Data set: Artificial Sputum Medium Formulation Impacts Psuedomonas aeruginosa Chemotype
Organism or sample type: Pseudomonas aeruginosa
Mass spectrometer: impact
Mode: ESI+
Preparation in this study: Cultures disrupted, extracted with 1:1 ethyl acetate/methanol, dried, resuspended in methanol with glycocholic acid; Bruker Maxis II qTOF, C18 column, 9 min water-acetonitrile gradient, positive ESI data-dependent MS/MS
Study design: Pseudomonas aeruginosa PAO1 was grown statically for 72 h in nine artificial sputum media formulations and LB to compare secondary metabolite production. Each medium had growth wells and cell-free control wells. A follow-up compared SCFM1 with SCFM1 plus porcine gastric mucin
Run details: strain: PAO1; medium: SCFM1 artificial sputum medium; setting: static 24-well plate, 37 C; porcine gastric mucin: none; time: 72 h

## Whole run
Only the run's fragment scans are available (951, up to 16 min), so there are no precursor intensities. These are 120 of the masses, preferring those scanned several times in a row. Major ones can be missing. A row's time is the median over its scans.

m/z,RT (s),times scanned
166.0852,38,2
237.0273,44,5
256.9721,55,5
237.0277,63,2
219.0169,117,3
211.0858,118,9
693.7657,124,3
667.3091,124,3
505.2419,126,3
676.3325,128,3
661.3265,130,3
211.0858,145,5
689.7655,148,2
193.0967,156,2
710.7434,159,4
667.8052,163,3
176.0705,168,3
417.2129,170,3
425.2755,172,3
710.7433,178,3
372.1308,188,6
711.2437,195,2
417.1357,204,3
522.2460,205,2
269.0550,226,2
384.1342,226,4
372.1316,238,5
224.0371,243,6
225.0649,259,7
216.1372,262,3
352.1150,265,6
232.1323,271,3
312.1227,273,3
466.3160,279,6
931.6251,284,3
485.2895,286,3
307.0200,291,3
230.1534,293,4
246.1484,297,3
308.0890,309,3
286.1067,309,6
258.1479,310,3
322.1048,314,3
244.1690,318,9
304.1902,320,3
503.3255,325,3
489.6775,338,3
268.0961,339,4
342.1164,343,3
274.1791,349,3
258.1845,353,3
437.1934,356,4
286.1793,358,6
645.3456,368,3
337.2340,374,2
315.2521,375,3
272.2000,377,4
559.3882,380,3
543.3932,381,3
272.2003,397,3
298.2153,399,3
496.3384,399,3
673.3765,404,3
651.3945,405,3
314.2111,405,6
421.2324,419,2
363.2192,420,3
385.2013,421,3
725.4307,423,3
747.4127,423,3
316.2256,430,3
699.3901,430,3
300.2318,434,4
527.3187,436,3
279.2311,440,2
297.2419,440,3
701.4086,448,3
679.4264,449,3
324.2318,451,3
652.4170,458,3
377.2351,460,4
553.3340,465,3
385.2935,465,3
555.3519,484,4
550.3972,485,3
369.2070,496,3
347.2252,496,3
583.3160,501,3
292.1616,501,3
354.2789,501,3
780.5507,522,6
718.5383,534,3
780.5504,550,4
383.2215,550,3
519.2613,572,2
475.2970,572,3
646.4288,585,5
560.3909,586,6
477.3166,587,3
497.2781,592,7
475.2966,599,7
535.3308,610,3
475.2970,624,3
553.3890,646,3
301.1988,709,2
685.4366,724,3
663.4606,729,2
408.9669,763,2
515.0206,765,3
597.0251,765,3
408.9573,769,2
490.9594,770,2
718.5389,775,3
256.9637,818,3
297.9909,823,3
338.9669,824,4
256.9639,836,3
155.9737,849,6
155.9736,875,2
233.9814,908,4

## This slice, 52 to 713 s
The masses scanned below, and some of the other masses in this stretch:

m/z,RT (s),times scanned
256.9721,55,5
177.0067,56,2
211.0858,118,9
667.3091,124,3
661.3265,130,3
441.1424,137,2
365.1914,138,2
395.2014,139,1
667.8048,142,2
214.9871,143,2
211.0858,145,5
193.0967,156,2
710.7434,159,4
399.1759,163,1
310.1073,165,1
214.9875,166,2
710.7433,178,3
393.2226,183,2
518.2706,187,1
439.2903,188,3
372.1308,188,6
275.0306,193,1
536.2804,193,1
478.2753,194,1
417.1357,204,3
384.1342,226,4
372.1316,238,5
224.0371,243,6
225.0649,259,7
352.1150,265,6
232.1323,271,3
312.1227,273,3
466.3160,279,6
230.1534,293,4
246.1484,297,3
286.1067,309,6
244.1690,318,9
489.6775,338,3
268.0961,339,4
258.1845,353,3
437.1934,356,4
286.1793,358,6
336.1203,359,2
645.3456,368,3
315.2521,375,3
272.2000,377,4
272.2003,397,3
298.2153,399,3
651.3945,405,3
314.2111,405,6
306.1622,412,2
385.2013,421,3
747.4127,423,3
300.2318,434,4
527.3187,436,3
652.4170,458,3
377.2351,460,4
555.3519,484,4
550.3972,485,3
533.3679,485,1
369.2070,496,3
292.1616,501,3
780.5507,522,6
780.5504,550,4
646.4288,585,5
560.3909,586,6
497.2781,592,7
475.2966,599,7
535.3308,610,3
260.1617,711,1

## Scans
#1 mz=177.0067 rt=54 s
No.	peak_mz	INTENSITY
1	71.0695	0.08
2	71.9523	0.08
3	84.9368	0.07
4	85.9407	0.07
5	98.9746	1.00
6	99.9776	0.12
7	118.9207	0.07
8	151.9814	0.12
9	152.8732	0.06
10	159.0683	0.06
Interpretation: Reads as inorganic or metal-containing ion.

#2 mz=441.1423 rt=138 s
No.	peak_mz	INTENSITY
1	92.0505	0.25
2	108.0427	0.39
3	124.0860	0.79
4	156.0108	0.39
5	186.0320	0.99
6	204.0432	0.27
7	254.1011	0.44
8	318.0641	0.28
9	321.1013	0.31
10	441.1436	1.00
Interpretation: Likely Cc1cc(C)nc(NS(=O)(=O)c2ccc(NC3OC(CO)C(O)C(O)C3O)cc2)n1 (C18H24N4O7S, [M+H]+). Class: Benzene and substituted derivatives.
Annotated peaks: 108.0427 C4H4N4+•; 124.0860 C6H10N3+; 156.0108 C6H6NO2S+; 254.1011 C12H16NO5+; 318.0641 C12H16NO7S+; 441.1436 C18H25N4O7S+ precursor
Ranked candidates for C18H24N4O7S [M+H]+: Cc1cc(C)nc(NS(=O)(=O)c2ccc(NC3OC(CO)C(O)C(O)C3O)cc2)n1 (0.76); not listed (0.24)

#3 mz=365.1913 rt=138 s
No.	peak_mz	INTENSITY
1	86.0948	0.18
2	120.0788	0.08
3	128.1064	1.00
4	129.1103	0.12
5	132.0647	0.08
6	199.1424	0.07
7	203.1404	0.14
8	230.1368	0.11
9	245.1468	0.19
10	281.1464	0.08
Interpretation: Low-mass fragments fit 132.0647 C5H10NO3+.

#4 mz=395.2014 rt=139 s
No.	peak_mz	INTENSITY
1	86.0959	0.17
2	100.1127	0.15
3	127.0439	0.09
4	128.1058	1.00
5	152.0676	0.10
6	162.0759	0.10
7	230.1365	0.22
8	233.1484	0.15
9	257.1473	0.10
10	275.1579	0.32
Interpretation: Ion formula probably C16H31N2O9+. Another ion of the same compound would help confirm this.
Annotated peaks: 86.0959 C5H12N+; 128.1058 C7H14NO+; 162.0759 C6H12NO4+; 230.1365 C11H20NO4+; 233.1484 C10H21N2O4+; 257.1473 C12H21N2O4+; 275.1579 C12H23N2O5+

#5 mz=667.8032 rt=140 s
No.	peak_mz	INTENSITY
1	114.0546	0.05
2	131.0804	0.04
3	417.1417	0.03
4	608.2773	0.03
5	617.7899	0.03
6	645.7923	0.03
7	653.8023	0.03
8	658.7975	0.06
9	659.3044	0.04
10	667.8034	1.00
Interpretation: Low-mass fragments fit 131.0804 C5H11N2O2+, 114.0546 C5H8NO2+.

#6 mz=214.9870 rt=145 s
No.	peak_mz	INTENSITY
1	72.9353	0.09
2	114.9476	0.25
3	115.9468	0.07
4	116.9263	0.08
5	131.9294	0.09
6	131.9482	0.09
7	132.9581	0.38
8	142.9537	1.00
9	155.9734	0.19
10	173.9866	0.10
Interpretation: Reads as inorganic or metal-containing ion.

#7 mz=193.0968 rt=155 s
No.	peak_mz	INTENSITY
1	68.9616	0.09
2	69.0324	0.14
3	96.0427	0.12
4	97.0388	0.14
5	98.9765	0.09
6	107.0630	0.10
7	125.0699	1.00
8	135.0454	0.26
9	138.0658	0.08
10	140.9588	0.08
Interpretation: Ion C10H13N2O2+, likely [M+H]+ of C10H12N2O2; structure open. A better scan would help confirm this.
Annotated peaks: 69.0324 C4H5O+; 97.0388 C4H5N2O+ (C6H8O lost); 125.0699 C6H9N2O+ (C4H4O lost)

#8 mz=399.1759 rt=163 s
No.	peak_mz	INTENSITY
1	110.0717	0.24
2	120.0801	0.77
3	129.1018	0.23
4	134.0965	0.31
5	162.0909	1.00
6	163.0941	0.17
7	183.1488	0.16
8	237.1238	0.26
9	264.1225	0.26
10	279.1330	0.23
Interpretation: Ion C18H27N2O8+, likely [M+H]+ of C18H26N2O8; structure open. A better scan would help confirm this.
Annotated peaks: 120.0801 C8H10N+; 129.1018 C6H13N2O+; 134.0965 C9H12N+; 162.0909 C10H12NO+; 183.1488 C10H19N2O+; 264.1225 C14H18NO4+; 279.1330 C14H19N2O4+

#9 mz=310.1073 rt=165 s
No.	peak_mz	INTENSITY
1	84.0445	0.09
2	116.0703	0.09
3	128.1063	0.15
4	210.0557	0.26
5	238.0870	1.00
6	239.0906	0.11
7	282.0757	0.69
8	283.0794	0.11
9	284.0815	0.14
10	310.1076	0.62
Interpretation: Ion formula probably C18H16NO4+. A better scan would help confirm this.

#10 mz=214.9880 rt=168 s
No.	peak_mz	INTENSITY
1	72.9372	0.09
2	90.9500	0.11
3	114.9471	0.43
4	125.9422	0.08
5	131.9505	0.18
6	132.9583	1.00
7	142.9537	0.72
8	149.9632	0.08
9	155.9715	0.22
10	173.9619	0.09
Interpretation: Reads as inorganic or metal-containing ion.

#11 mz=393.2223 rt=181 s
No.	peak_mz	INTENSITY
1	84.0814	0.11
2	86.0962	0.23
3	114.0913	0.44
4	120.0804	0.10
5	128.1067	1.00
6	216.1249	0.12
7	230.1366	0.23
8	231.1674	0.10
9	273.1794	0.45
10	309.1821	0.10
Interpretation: Ion formula probably C17H33N2O8+.
Annotated peaks: 86.0962 C5H12N+; 114.0913 C6H12NO+; 120.0804 C8H10N+; 128.1067 C7H14NO+; 216.1249 C13H16N2O+•; 230.1366 C11H20NO4+; 273.1794 C13H25N2O4+

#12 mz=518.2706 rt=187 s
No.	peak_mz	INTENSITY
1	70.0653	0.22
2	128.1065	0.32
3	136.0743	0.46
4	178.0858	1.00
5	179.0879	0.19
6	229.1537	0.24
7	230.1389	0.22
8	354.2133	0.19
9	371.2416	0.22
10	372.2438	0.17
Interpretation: Low-mass fragments fit 128.1065 C7H14NO+, 70.0653 C4H8N+.

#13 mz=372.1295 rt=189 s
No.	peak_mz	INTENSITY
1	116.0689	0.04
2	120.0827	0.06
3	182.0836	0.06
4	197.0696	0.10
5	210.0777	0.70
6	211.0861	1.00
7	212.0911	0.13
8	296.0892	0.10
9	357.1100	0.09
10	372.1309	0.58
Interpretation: Tentatively O=C(Nc1cccc(C(F)(F)F)c1)c1ccccc1NCc1ccncc1 (C20H16F3N3O, [M+H]+). A better scan would help confirm this.
Annotated peaks: 197.0696 C12H9N2O+; 210.0777 C13H10N2O+•; 211.0861 C13H11N2O+; 372.1309 C20H17F3N3O+ precursor
Ranked candidates for C20H16F3N3O [M+H]+: O=C(Nc1cccc(C(F)(F)F)c1)c1ccccc1NCc1ccncc1 (0.62); not listed (0.38)

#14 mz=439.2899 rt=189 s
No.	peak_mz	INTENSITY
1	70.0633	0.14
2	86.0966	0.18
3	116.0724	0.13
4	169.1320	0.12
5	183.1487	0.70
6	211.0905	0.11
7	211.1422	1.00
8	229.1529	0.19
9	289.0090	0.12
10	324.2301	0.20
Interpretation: Ion formula probably C22H39N4O5+.
Annotated peaks: 86.0966 C5H12N+; 169.1320 C9H17N2O+; 183.1487 C10H19N2O+; 211.1422 C11H19N2O2+; 229.1529 C11H21N2O3+; 324.2301 C20H28N4+•

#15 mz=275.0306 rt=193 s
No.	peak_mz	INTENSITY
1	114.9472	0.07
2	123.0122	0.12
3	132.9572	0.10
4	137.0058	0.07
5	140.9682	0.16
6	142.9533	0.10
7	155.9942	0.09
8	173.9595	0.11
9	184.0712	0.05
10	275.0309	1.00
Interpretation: No confident match or formula.

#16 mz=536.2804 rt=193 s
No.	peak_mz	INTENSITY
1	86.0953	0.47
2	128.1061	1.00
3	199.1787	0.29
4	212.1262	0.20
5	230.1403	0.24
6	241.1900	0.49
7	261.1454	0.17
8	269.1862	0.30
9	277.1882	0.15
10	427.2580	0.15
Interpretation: Low-mass fragments fit 86.0953 C5H12N+.

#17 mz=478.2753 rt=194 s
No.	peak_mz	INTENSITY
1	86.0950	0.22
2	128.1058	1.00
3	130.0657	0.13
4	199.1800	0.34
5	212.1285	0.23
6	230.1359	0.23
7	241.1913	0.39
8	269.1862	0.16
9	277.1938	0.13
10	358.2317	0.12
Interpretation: Ion C21H40N3O9+, likely [M+H]+ of C21H39N3O9; structure open. A better scan would help confirm this.
Annotated peaks: 86.0950 C5H12N+; 128.1058 C7H14NO+; 199.1800 C11H23N2O+; 212.1285 C14H16N2+•; 241.1913 C13H25N2O2+; 269.1862 C14H25N2O3+; 358.2317 C17H32N3O5+

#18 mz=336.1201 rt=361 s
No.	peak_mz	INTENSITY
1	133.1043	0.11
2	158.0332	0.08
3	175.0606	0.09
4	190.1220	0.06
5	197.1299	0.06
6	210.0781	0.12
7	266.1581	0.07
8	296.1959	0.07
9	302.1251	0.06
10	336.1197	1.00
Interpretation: Composition C18H19NNaO4+; not identified further. Another ion of the same compound would help confirm this.

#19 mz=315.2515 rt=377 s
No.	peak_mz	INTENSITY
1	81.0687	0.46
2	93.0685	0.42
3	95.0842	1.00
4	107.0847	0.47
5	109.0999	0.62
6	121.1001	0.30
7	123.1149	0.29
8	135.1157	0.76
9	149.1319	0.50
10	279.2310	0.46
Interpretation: Ion C18H35O4+, likely [M+H]+ of C18H34O4; structure open.
Annotated peaks: 81.0687 C6H9+; 93.0685 C7H9+; 95.0842 C7H11+; 107.0847 C8H11+; 109.0999 C8H13+; 121.1001 C9H13+; 135.1157 C10H15+; 149.1319 C11H17+; 279.2310 C18H31O2+ (2 H2O lost)

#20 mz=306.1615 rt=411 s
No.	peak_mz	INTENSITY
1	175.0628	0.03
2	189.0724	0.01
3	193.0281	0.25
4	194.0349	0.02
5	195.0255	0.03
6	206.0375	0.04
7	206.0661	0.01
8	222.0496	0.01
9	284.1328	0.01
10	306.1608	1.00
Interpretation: Ion C18H25ClNO+, likely [M+H]+ of C18H24ClNO; structure open.
Annotated peaks: 193.0281 C10H8ClNO+•; 194.0349 C10H9ClNO+; 306.1608 C18H25ClNO+ precursor
Ranked candidates for C18H24ClNO [M+H]+: CCCCCCCCCc1nc2ccccc2c(O)c1Cl (in silico) (0.07); CCCCCCCCCc1cc(=O)c2cccc(Cl)c2[nH]1 (in silico) (0.03); not listed (0.90)

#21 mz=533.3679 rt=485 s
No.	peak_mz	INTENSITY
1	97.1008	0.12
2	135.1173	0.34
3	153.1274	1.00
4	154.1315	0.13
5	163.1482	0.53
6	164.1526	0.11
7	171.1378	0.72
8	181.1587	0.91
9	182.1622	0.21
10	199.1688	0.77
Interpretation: Tentatively CCCCCCCCCC(CC(=O)OC(CCCCCCC)CC(=O)O)OC1OC(C)C(O)C(O)C1O or a related isomer (C28H52O9, [M+H]+). Class: Fatty Acyls.
Annotated peaks: 97.1008 C7H13+; 153.1274 C10H17O+; 163.1482 C12H19+; 171.1378 C10H19O2+; 181.1587 C12H21O+; 199.1688 C12H23O2+
Ranked candidates for C28H52O9 [M+H]+: CCCCCCCCCC(CC(=O)OC(CCCCCCC)CC(=O)O)OC1OC(C)C(O)C(O)C1O (0.26); CCCCCCCCCC(CC(=O)O)OC(=O)CC(CCCCCCC)OC1OC(C)C(O)C(O)C1O (0.18); not listed (0.56)

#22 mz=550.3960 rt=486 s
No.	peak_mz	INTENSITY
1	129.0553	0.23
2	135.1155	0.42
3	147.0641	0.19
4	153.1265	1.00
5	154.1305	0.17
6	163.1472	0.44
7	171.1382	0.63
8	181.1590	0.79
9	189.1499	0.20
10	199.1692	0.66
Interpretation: Comes out with scan 21, and together they fit one molecule, C28H52O9, as [M+H]+ there and [M+NH4]+ here. That would make the ion C28H56NO9+.
Annotated peaks: 135.1155 C10H15+; 147.0641 C6H11O4+; 153.1265 C10H17O+; 163.1472 C12H19+; 189.1499 C13H19N+•; 199.1692 C12H23O2+

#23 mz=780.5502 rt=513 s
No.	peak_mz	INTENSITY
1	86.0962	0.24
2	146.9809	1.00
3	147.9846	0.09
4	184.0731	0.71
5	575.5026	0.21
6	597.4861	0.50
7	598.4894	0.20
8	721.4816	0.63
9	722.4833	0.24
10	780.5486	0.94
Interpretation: Ion C42H80NNaO8P+, likely [M+Na]+ of C42H80NO8P; structure open. Class: Glycerophospholipids.
Annotated peaks: 86.0962 C5H12N+; 146.9809 C2H5NaO4P+; 597.4861 C39H65O4+; 780.5486 C42H80NNaO8P+ precursor

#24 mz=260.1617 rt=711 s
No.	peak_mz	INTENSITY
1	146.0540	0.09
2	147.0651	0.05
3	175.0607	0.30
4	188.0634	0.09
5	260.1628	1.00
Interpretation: Ion formula probably C16H22NO2+. A better scan would help confirm this.

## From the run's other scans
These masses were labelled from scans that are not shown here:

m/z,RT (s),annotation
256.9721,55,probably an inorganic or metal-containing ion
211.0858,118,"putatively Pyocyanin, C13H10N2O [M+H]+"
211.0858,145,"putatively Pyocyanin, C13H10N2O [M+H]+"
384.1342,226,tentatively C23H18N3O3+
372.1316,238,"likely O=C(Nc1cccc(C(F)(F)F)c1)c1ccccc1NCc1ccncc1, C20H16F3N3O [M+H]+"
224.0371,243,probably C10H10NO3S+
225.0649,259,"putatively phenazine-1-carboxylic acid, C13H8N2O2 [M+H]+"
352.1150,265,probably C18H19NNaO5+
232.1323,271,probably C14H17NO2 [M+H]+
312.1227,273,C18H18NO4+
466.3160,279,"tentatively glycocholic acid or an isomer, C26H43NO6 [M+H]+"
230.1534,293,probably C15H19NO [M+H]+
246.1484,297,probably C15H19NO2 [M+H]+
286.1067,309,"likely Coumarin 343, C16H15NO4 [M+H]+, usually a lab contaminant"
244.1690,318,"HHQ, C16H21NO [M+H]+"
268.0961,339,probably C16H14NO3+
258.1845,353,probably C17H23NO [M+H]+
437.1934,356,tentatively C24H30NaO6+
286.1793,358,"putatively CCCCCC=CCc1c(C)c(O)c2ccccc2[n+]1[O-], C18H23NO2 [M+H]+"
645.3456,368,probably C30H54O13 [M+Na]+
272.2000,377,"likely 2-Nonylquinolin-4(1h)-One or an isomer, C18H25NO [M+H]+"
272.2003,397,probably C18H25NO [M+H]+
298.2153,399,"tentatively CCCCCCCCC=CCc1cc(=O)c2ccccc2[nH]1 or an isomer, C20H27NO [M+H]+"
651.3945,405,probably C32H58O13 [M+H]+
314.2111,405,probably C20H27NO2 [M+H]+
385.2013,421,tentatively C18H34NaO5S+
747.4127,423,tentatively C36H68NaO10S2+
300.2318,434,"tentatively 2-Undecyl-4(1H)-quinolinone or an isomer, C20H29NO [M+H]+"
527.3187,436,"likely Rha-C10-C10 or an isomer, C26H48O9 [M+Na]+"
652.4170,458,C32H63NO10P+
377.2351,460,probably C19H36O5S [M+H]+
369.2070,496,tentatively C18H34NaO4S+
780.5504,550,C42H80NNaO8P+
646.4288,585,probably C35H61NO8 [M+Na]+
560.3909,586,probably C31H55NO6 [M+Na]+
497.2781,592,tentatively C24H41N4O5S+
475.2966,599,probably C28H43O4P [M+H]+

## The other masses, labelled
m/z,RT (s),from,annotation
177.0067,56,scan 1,probably an inorganic or metal-containing ion
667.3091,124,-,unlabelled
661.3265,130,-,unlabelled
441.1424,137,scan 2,"likely Cc1cc(C)nc(NS(=O)(=O)c2ccc(NC3OC(CO)C(O)C(O)C3O)cc2)n1, C18H24N4O7S [M+H]+"
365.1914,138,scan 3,unlabelled
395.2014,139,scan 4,tentatively C16H31N2O9+
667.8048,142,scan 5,unlabelled
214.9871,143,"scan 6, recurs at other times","probably an inorganic or metal-containing ion (perhaps background, or a peak's tail)"
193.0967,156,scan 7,probably C10H12N2O2 [M+H]+
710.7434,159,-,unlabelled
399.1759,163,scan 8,probably C18H26N2O8 [M+H]+
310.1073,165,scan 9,tentatively C18H16NO4+
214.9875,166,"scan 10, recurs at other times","probably an inorganic or metal-containing ion (perhaps background, or a peak's tail)"
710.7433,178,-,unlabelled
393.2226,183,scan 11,tentatively C17H33N2O8+
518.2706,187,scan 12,unlabelled
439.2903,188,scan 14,tentatively C22H39N4O5+
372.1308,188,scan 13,"tentatively O=C(Nc1cccc(C(F)(F)F)c1)c1ccccc1NCc1ccncc1, C20H16F3N3O [M+H]+"
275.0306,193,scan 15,unlabelled
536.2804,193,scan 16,unlabelled
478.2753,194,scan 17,probably C21H39N3O9 [M+H]+
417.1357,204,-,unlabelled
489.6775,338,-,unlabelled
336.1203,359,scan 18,probably C18H19NNaO4+
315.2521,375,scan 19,probably C18H34O4 [M+H]+
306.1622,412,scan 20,probably C18H24ClNO [M+H]+
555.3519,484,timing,probably [M+Na]+ of the molecule that gives 533.3679 (C28H52O9)
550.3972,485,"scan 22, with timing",probably [M+NH4]+ of the molecule that gives 533.3679 (C28H52O9)
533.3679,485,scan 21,"tentatively CCCCCCCCCC(CC(=O)OC(CCCCCCC)CC(=O)O)OC1OC(C)C(O)C(O)C1O or an isomer, C28H52O9 [M+H]+"
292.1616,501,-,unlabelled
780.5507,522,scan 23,probably C42H80NO8P [M+Na]+
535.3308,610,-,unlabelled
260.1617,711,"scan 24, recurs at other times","tentatively C16H22NO2+ (perhaps background, or a peak's tail)"

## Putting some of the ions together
- At 485 s, 3 masses probably come from one molecule, tentatively CCCCCCCCCC(CC(=O)OC(CCCCCCC)CC(=O)O)OC1OC(C)C(O)C(O)C1O or an isomer (C28H52O9): 533.3679 [M+H]+, 555.3519 [M+Na]+ and 550.3972 [M+NH4]+.